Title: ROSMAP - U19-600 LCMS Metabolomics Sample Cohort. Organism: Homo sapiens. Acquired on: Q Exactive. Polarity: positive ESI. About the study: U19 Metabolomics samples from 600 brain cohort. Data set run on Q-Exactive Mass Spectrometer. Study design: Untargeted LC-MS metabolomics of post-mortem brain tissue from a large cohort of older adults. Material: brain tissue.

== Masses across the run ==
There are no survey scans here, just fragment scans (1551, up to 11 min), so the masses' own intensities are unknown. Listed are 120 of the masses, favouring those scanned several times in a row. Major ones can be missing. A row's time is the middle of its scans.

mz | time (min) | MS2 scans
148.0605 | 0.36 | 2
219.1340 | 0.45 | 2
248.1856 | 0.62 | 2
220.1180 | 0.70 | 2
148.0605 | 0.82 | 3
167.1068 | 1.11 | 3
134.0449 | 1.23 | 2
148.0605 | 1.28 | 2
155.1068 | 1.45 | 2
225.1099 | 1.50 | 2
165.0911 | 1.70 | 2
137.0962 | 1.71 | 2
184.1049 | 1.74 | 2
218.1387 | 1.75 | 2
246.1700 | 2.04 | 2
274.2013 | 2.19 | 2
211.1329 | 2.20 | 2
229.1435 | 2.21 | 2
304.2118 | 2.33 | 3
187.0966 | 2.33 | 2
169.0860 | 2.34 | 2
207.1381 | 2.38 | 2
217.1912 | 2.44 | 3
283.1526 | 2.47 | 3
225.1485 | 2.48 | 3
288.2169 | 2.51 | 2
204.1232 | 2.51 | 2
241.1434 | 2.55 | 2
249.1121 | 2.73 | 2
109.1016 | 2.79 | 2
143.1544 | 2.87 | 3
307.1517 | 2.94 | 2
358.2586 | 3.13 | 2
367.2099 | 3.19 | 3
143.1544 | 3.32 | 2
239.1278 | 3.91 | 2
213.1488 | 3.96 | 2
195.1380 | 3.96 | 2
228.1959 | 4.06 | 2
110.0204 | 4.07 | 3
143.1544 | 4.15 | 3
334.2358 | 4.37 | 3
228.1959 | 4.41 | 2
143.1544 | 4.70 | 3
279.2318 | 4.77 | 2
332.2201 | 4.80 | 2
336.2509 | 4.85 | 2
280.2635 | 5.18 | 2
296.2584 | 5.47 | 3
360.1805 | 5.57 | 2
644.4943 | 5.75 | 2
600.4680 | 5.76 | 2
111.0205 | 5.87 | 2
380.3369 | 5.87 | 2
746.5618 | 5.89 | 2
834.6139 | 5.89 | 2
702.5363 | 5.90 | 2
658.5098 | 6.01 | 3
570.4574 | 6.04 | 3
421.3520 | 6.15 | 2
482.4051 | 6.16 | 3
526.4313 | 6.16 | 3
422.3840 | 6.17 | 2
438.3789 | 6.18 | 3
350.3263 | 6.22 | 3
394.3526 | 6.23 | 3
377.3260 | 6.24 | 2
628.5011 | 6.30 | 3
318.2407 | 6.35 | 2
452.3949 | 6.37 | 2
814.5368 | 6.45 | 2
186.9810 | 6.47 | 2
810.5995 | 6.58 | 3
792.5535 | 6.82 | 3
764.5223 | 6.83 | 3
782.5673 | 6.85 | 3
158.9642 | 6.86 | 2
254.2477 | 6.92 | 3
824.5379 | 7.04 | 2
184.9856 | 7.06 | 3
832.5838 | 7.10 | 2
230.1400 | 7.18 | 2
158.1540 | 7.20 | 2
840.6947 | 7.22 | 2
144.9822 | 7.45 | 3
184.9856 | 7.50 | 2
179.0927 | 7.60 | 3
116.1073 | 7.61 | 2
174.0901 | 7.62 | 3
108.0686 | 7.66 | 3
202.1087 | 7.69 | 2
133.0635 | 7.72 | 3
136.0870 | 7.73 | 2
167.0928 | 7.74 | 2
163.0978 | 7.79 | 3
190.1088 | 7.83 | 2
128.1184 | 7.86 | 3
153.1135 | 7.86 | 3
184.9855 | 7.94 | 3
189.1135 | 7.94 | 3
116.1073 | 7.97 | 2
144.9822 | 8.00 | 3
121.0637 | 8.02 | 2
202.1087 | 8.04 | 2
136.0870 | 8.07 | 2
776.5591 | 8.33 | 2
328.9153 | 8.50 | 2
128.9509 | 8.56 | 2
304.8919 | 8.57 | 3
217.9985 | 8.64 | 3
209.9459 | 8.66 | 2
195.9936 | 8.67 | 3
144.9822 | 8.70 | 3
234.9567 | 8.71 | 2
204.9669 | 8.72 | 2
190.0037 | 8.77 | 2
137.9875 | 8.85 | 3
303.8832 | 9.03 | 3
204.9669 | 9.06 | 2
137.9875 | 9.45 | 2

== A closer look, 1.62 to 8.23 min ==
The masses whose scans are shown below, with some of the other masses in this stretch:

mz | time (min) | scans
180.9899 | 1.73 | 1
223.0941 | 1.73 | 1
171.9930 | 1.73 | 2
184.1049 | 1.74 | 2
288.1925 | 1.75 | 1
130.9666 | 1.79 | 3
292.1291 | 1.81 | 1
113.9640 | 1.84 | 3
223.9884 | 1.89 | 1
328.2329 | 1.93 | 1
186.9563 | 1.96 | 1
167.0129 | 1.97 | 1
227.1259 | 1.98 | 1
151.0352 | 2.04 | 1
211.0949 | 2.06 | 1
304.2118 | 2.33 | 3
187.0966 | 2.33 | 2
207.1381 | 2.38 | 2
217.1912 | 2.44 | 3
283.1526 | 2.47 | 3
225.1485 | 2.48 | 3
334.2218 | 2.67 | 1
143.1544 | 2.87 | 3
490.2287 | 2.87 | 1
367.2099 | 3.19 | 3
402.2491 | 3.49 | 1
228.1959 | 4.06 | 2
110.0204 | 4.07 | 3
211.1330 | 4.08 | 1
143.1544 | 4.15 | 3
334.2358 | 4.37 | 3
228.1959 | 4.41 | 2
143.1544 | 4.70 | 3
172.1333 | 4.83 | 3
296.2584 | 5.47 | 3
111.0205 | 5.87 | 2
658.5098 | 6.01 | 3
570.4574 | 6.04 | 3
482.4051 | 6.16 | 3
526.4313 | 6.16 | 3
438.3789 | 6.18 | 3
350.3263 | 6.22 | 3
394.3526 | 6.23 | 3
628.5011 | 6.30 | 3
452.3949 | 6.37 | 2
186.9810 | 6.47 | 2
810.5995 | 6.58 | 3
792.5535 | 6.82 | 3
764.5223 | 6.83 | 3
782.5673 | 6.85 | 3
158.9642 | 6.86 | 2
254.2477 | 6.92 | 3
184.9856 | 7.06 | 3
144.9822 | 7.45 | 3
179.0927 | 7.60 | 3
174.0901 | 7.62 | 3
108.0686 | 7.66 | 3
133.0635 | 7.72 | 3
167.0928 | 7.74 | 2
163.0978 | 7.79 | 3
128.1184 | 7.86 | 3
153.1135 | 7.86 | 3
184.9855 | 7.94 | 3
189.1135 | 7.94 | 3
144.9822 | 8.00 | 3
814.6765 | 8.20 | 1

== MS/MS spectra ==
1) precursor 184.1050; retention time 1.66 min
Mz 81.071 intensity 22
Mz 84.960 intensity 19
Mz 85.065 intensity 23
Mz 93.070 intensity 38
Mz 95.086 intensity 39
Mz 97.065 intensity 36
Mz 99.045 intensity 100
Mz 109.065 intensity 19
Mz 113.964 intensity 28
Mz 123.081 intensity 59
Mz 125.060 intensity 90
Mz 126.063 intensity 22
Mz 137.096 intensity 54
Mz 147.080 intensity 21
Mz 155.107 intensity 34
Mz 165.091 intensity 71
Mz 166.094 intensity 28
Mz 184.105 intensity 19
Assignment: C10H15O3+; most likely C10H14O3 as [M+H]+. No structure assigned. What was isolated is the M+1 isotope of that ion. Confidence 0.79.

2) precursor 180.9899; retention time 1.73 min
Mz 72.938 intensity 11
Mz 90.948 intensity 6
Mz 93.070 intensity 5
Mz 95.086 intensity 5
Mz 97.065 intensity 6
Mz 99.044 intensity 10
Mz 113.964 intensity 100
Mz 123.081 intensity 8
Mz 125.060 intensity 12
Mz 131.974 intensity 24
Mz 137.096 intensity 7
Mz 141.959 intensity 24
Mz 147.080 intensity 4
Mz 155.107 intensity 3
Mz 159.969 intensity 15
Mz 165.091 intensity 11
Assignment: Reads as inorganic or metal-containing ion. A better scan would help confirm this. Confidence 0.78.

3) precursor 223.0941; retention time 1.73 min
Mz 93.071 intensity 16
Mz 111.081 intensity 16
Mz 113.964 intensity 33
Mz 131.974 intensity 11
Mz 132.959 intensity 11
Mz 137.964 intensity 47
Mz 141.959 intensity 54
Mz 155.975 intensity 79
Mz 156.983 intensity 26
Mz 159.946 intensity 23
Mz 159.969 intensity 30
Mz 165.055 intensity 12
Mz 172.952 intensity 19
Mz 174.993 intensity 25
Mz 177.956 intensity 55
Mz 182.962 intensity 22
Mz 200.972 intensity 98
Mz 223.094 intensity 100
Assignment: Composition C10H16NaO4+; not identified further. This ion alone may not settle the call. Much of the strong signal is not assigned to this ion.

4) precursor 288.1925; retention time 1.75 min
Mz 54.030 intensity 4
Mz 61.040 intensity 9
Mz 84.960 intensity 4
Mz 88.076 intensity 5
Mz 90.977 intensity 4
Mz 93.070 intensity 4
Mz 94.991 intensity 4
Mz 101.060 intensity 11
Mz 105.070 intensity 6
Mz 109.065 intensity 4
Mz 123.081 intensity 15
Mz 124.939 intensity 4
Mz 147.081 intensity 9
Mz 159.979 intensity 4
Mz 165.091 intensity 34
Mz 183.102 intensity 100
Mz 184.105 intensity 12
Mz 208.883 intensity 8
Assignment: Best ion formula, uncertain: C13H26N3O4+. A better scan would help confirm this. Confidence 0.78.
Peaks:
88.076 C4H10NO+
101.060 C5H9O2+ loss of C8H17N3O2
105.070 C8H9+
123.081 C8H11O+ loss of C5H15N3O3
147.081 C10H11O+
165.091 C10H13O2+
183.102 C10H15O3+ loss of C3H11N3O

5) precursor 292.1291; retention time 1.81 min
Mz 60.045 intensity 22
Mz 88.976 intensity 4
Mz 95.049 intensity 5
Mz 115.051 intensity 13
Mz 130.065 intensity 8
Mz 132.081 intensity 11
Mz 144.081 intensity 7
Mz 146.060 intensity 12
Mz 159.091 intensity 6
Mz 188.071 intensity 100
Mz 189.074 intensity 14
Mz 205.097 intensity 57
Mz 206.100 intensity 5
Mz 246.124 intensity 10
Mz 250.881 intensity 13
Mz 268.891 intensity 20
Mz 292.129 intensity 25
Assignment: Likely NC(CO)C(=O)NC(Cc1c[nH]c2ccccc12)C(=O)O or a close isomer (C14H17N3O4, [M+H]+). Confidence 0.75. Class: Carboxylic acids and derivatives.
Peaks:
60.045 C2H6NO+
95.049 C6H7O+ loss of C8H11N3O3
115.051 C4H7N2O2+ loss of C10H11NO2
130.065 C9H8N+ loss of C5H10N2O4
132.081 C9H10N+ loss of C5H8N2O4
144.081 C10H10N+ loss of C4H8N2O4
146.060 C9H8NO+ loss of C5H10N2O3
159.091 C10H11N2+ loss of C4H7NO4
188.071 C11H10NO2+ loss of C3H8N2O2
205.097 C11H13N2O2+ loss of C3H5NO2
246.124 C13H16N3O2+ loss of CH2O2
292.129 precursor

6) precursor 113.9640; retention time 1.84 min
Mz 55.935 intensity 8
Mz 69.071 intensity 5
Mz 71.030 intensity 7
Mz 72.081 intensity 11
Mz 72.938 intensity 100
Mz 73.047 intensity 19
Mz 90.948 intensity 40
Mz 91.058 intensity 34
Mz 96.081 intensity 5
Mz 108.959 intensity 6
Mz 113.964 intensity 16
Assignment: Reads as iron adduct ion (FeC2H4NO+). Confidence 0.97.

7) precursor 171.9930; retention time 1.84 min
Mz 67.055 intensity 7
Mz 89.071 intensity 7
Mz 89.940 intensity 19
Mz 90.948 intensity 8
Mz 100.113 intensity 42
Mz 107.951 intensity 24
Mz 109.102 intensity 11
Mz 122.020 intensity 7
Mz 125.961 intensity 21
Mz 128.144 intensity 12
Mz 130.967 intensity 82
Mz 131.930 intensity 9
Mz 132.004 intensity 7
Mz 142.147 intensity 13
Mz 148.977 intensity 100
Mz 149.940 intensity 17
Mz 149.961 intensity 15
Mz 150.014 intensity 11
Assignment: Reads as inorganic or metal-containing ion. Confidence 0.80.

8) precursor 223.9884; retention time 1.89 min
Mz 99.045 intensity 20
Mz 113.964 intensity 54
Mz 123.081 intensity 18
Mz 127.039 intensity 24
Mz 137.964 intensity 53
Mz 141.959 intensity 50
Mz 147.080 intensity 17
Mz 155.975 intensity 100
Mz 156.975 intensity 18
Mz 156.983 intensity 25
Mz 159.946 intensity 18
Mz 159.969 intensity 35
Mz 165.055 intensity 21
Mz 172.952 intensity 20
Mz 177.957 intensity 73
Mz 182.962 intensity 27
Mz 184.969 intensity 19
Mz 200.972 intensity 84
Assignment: Reads as inorganic or metal-containing ion. A better scan would help confirm this. Confidence 0.78.

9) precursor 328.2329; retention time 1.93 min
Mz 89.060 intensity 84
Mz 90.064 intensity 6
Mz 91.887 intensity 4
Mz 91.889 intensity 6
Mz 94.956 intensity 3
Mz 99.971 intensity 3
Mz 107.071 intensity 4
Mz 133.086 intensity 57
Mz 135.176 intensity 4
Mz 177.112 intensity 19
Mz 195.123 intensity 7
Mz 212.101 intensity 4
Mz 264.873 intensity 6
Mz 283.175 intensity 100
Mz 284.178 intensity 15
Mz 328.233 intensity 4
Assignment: Tentatively CCOCCOCCOCCOCCOCCOCCO (C14H30O7, [M+NH4]+). Confidence 0.62. Class: Organooxygen compounds.
Peaks:
89.060 C4H9O2+
107.071 C4H11O3+
133.086 C6H13O3+
177.112 C8H17O4+
195.123 C8H19O5+ loss of C6H15NO2
283.175 C12H27O7+ loss of C2H7N
328.233 precursor
Ranked candidates for C14H30O7 [M+NH4]+:
0.62 CCOCCOCCOCCOCCOCCOCCO
0.38 none of these

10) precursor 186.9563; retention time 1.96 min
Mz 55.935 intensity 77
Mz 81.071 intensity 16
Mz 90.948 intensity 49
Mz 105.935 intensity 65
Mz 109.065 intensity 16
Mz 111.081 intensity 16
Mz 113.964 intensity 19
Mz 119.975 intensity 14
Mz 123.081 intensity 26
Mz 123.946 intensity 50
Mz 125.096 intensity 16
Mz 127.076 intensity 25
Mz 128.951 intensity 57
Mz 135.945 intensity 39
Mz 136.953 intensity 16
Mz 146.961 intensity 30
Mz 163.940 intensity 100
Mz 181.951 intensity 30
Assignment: Reads as inorganic or metal-containing ion. Confidence 0.80.

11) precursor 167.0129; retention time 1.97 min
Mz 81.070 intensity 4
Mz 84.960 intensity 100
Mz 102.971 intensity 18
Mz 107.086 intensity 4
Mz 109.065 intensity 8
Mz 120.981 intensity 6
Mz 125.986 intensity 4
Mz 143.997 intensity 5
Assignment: Reads as inorganic or metal-containing ion. Confidence 0.80.

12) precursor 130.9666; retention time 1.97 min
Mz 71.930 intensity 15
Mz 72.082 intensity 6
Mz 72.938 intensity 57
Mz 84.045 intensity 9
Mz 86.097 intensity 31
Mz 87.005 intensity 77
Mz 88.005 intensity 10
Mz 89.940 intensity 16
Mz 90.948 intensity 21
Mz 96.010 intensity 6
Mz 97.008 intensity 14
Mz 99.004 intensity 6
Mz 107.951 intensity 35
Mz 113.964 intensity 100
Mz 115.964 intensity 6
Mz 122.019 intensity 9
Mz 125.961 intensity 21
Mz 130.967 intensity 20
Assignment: Reads as iron adduct ion (FeC2H5NO2+). Confidence 0.97.

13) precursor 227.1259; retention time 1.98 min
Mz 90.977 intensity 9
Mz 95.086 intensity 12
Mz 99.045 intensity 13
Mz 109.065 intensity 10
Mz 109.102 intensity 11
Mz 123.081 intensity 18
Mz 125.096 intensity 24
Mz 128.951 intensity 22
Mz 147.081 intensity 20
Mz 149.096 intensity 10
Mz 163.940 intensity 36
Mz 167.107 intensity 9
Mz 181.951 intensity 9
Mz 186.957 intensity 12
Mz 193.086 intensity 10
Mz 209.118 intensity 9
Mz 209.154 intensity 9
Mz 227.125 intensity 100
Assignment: Small ions: 125.096 C8H13O+. No formula scored well. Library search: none.

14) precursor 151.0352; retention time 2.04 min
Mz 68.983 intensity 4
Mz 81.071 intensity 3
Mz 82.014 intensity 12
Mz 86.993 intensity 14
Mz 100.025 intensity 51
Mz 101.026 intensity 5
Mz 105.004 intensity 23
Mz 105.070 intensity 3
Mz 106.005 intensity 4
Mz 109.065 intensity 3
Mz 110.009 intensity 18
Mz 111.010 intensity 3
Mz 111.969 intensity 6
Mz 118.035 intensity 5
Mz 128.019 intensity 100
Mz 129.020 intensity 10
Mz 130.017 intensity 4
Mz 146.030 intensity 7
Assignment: Reads as magnesium adduct ion (MgC5H7N2O2+). Confidence 0.79.

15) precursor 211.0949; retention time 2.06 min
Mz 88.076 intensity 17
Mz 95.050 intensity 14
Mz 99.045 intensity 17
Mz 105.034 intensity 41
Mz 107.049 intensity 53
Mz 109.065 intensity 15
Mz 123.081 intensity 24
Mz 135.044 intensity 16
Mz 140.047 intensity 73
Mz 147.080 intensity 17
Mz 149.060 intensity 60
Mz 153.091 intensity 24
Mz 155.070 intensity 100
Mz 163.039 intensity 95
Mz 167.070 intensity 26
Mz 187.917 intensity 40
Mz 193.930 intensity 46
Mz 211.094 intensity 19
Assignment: Best ion formula, uncertain: C9H16NaO4+. The call may need more than this one scan.

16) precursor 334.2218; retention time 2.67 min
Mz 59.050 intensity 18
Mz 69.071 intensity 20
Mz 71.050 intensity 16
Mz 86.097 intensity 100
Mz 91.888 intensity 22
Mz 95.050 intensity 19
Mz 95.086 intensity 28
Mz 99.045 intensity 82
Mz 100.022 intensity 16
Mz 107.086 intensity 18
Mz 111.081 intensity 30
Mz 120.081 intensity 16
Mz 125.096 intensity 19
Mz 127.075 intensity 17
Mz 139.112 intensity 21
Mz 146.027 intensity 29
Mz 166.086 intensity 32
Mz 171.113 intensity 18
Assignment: Best ion formula, uncertain: C16H32NO6+. A better scan would help confirm this. Confidence 0.77.
Peaks:
59.050 C3H7O+
69.071 C5H9+
71.050 C4H7O+
95.050 C6H7O+
95.086 C7H11+
99.045 C5H7O2+
107.086 C8H11+
111.081 C7H11O+
125.096 C8H13O+
127.075 C7H11O2+
139.112 C9H15O+ loss of C7H17NO5
166.086 C9H12NO2+

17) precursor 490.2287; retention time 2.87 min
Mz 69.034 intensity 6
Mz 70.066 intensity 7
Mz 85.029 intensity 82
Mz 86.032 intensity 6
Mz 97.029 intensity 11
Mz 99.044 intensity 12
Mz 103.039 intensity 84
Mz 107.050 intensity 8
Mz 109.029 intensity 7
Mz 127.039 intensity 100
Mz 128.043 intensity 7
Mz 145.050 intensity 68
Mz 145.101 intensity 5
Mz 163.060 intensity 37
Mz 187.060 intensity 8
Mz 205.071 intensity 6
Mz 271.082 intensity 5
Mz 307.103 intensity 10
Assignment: [M+NH4]+ of C22H32O11; a weak lead is CC(CCc1ccc(O)cc1)OC1OC(COC(=O)CC(C)(O)CC(=O)O)C(O)C(O)C1O or something close to it. Confidence 0.50.
Peaks:
69.034 C4H5O+
85.029 C4H5O2+
97.029 C5H5O2+
99.044 C5H7O2+
103.039 C4H7O3+
107.050 C7H7O+
109.029 C6H5O2+
127.039 C6H7O3+
145.050 C6H9O4+
145.101 C11H13+
163.060 C6H11O5+
187.060 C8H11O5+
205.071 C8H13O6+
271.082 C12H15O7+
307.103 C12H19O9+ loss of C10H17NO2
Ranked candidates for C22H32O11 [M+NH4]+:
0.24 CC(CCc1ccc(O)cc1)OC1OC(COC(=O)CC(C)(O)CC(=O)O)C(O)C(O)C1O
0.76 none of these

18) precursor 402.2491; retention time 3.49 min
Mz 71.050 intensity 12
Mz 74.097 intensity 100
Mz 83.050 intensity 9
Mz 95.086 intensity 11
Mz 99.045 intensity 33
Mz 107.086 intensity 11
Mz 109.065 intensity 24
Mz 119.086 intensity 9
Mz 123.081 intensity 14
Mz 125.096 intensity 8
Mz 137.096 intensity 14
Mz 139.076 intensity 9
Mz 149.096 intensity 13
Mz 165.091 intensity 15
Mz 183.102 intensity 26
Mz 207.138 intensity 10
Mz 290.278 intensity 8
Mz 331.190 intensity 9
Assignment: Best ion formula, uncertain: C20H36NO7+. This ion alone may not settle the call. Confidence 0.75.
Peaks:
71.050 C4H7O+
83.050 C5H7O+
95.086 C7H11+
99.045 C5H7O2+
107.086 C8H11+
109.065 C7H9O+
119.086 C9H11+
123.081 C8H11O+
125.096 C8H13O+
137.096 C9H13O+
139.076 C8H11O2+
149.096 C10H13O+
165.091 C10H13O2+
183.102 C10H15O3+
207.138 C13H19O2+ loss of C7H17NO5
331.190 C20H27O4+

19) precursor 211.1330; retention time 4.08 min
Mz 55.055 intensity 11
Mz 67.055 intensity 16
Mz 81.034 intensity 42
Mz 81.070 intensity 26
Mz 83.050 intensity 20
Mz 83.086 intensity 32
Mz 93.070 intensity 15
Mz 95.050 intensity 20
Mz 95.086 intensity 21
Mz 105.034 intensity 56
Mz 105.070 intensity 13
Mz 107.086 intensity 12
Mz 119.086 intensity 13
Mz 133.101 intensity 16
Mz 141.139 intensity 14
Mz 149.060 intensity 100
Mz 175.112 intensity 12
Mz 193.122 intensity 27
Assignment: C12H19O3+; most likely C12H18O3 as [M+H]+. No structure assigned. Confidence 0.91.
Peaks:
55.055 C4H7+ loss of C8H12O3
67.055 C5H7+ loss of C7H12O3
81.034 C5H5O+ loss of C7H14O2
81.070 C6H9+ loss of C6H10O3
83.050 C5H7O+ loss of C7H12O2
83.086 C6H11+ loss of C6H8O3
93.070 C7H9+ loss of C5H10O3
95.050 C6H7O+ loss of C6H12O2
95.086 C7H11+ loss of C5H8O3
105.034 C7H5O+
105.070 C8H9+ loss of C4H10O3
107.086 C8H11+ loss of C4H8O3
119.086 C9H11+ loss of C3H8O3
133.101 C10H13+ loss of C2H6O3
149.060 C9H9O2+
175.112 C12H15O+ loss of 2 H2O
193.122 C12H17O2+ loss of H2O
Ranked candidates for C12H18O3 [M+H]+:
0.13 2-furan-octanoic acid, O=C(O)CCCCCCCc1ccco1
0.87 none of these

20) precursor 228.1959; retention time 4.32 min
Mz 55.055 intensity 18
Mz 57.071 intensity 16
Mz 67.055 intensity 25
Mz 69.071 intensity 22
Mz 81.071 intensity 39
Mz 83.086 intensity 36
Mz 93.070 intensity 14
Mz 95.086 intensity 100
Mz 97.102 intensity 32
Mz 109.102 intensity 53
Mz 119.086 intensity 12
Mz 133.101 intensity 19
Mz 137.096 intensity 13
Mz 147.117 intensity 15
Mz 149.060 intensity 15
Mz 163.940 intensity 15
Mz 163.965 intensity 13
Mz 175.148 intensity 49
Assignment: Composition C13H26NO2+; not identified further. Confidence 1.00. Class: Fatty Acyls.
Peaks:
55.055 C4H7+ loss of C9H19NO2
57.071 C4H9+ loss of C9H17NO2
67.055 C5H7+ loss of C8H19NO2
69.071 C5H9+ loss of C8H17NO2
81.071 C6H9+ loss of C7H17NO2
83.086 C6H11+ loss of C7H15NO2
93.070 C7H9+
95.086 C7H11+ loss of C6H15NO2
97.102 C7H13+ loss of C6H13NO2
109.102 C8H13+ loss of C5H13NO2
119.086 C9H11+
133.101 C10H13+
147.117 C11H15+
175.148 C13H19+ loss of 2 H2O + NH3

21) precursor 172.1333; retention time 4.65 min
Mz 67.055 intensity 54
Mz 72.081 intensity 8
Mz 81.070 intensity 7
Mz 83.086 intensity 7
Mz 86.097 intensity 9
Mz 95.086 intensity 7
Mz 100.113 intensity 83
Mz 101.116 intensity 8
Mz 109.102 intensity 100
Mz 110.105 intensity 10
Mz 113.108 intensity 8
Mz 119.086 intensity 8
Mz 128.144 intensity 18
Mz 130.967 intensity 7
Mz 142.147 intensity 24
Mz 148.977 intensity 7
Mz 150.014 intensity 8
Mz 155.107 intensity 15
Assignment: Composition C9H18NO2+; not identified further. Confidence 1.00.
Peaks:
67.055 C5H7+ loss of C4H11NO2
81.070 C6H9+ loss of C3H9NO2
83.086 C6H11+ loss of C3H7NO2
95.086 C7H11+ loss of C2H7NO2
109.102 C8H13+ loss of CH5NO2
119.086 C9H11+ loss of 2 H2O + NH3
155.107 C9H15O2+ loss of NH3

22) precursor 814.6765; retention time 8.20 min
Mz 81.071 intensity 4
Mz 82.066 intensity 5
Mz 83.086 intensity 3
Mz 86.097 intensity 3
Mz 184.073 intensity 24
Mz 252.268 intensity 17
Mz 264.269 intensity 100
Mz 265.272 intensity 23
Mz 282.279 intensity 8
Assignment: [M+H]+ of HexCer 41:1;O3, C47H91NO9. Confidence 0.93.
Peaks:
81.071 C6H9+
82.066 C5H8N+
252.268 C17H34N+
264.269 C18H34N+
282.279 C18H36NO+

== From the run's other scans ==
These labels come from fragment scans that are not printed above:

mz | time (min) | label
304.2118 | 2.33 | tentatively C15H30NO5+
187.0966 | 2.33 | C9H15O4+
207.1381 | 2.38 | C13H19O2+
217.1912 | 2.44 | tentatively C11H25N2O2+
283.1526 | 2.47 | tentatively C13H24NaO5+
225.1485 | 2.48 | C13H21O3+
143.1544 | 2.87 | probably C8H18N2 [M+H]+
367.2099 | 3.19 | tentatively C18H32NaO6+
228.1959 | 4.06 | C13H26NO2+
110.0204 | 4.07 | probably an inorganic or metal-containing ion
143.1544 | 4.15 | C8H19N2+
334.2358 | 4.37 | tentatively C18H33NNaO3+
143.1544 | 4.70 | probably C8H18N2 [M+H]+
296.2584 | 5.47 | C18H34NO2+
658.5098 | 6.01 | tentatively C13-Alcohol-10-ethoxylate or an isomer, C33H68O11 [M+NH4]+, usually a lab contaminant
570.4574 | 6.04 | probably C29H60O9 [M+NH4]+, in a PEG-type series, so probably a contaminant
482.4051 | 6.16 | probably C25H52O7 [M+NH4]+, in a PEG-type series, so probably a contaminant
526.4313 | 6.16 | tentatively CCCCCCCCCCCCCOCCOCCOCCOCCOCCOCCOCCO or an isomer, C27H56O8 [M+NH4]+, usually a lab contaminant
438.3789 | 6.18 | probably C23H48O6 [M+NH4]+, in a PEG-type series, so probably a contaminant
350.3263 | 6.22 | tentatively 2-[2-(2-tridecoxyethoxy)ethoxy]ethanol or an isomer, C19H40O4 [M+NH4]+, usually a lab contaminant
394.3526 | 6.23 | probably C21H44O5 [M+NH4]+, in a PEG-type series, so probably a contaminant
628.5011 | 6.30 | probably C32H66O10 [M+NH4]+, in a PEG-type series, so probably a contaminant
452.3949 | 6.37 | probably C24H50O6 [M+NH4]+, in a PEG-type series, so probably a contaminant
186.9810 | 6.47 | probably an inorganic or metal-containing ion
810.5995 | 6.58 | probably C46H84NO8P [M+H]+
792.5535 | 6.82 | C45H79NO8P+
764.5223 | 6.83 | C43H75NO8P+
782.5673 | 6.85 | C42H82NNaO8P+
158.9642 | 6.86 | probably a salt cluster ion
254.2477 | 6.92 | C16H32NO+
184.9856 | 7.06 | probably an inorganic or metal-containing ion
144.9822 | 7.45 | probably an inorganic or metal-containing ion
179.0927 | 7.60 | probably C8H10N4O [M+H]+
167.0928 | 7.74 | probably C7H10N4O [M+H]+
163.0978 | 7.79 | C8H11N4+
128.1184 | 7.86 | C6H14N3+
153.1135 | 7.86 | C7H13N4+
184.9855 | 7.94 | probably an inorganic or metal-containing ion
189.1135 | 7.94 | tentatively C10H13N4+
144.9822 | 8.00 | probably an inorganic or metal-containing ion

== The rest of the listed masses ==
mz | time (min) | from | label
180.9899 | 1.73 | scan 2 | probably an inorganic or metal-containing ion
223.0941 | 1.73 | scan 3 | probably C10H16NaO4+ (the spectrum may be mixed)
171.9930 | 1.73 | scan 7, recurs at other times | probably an inorganic or metal-containing ion (perhaps background, or a peak's tail)
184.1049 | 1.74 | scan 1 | perhaps an isotope peak of C10H15O3+
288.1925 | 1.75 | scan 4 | tentatively C13H26N3O4+
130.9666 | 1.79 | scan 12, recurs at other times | probably an iron adduct ion (perhaps background, or a peak's tail)
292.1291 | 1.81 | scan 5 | likely NC(CO)C(=O)NC(Cc1c[nH]c2ccccc12)C(=O)O or an isomer, C14H17N3O4 [M+H]+
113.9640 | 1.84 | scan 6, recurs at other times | probably an iron adduct ion (perhaps background, or a peak's tail)
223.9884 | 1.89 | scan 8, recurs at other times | probably an inorganic or metal-containing ion (perhaps background, or a peak's tail)
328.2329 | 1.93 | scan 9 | tentatively CCOCCOCCOCCOCCOCCOCCO, C14H30O7 [M+NH4]+, usually a lab contaminant
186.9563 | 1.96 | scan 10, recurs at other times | probably an inorganic or metal-containing ion (perhaps background, or a peak's tail)
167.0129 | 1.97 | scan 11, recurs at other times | probably an inorganic or metal-containing ion (perhaps background, or a peak's tail)
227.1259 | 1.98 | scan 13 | no label
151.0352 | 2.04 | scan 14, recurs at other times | probably a magnesium adduct ion (perhaps background, or a peak's tail)
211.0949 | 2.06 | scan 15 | tentatively C9H16NaO4+
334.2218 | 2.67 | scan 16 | tentatively C16H32NO6+
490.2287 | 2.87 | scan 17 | tentatively CC(CCc1ccc(O)cc1)OC1OC(COC(=O)CC(C)(O)CC(=O)O)C(O)C(O)C1O or an isomer, C22H32O11 [M+NH4]+
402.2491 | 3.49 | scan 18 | tentatively C20H36NO7+
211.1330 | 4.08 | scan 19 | probably C12H18O3 [M+H]+
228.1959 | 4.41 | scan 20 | C13H26NO2+
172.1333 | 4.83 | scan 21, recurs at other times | C9H18NO2+ (perhaps background, or a peak's tail)
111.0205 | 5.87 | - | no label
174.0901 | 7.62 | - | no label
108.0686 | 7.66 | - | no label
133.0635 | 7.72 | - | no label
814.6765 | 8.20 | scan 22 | HexCer 41:1;O3, C47H91NO9 [M+H]+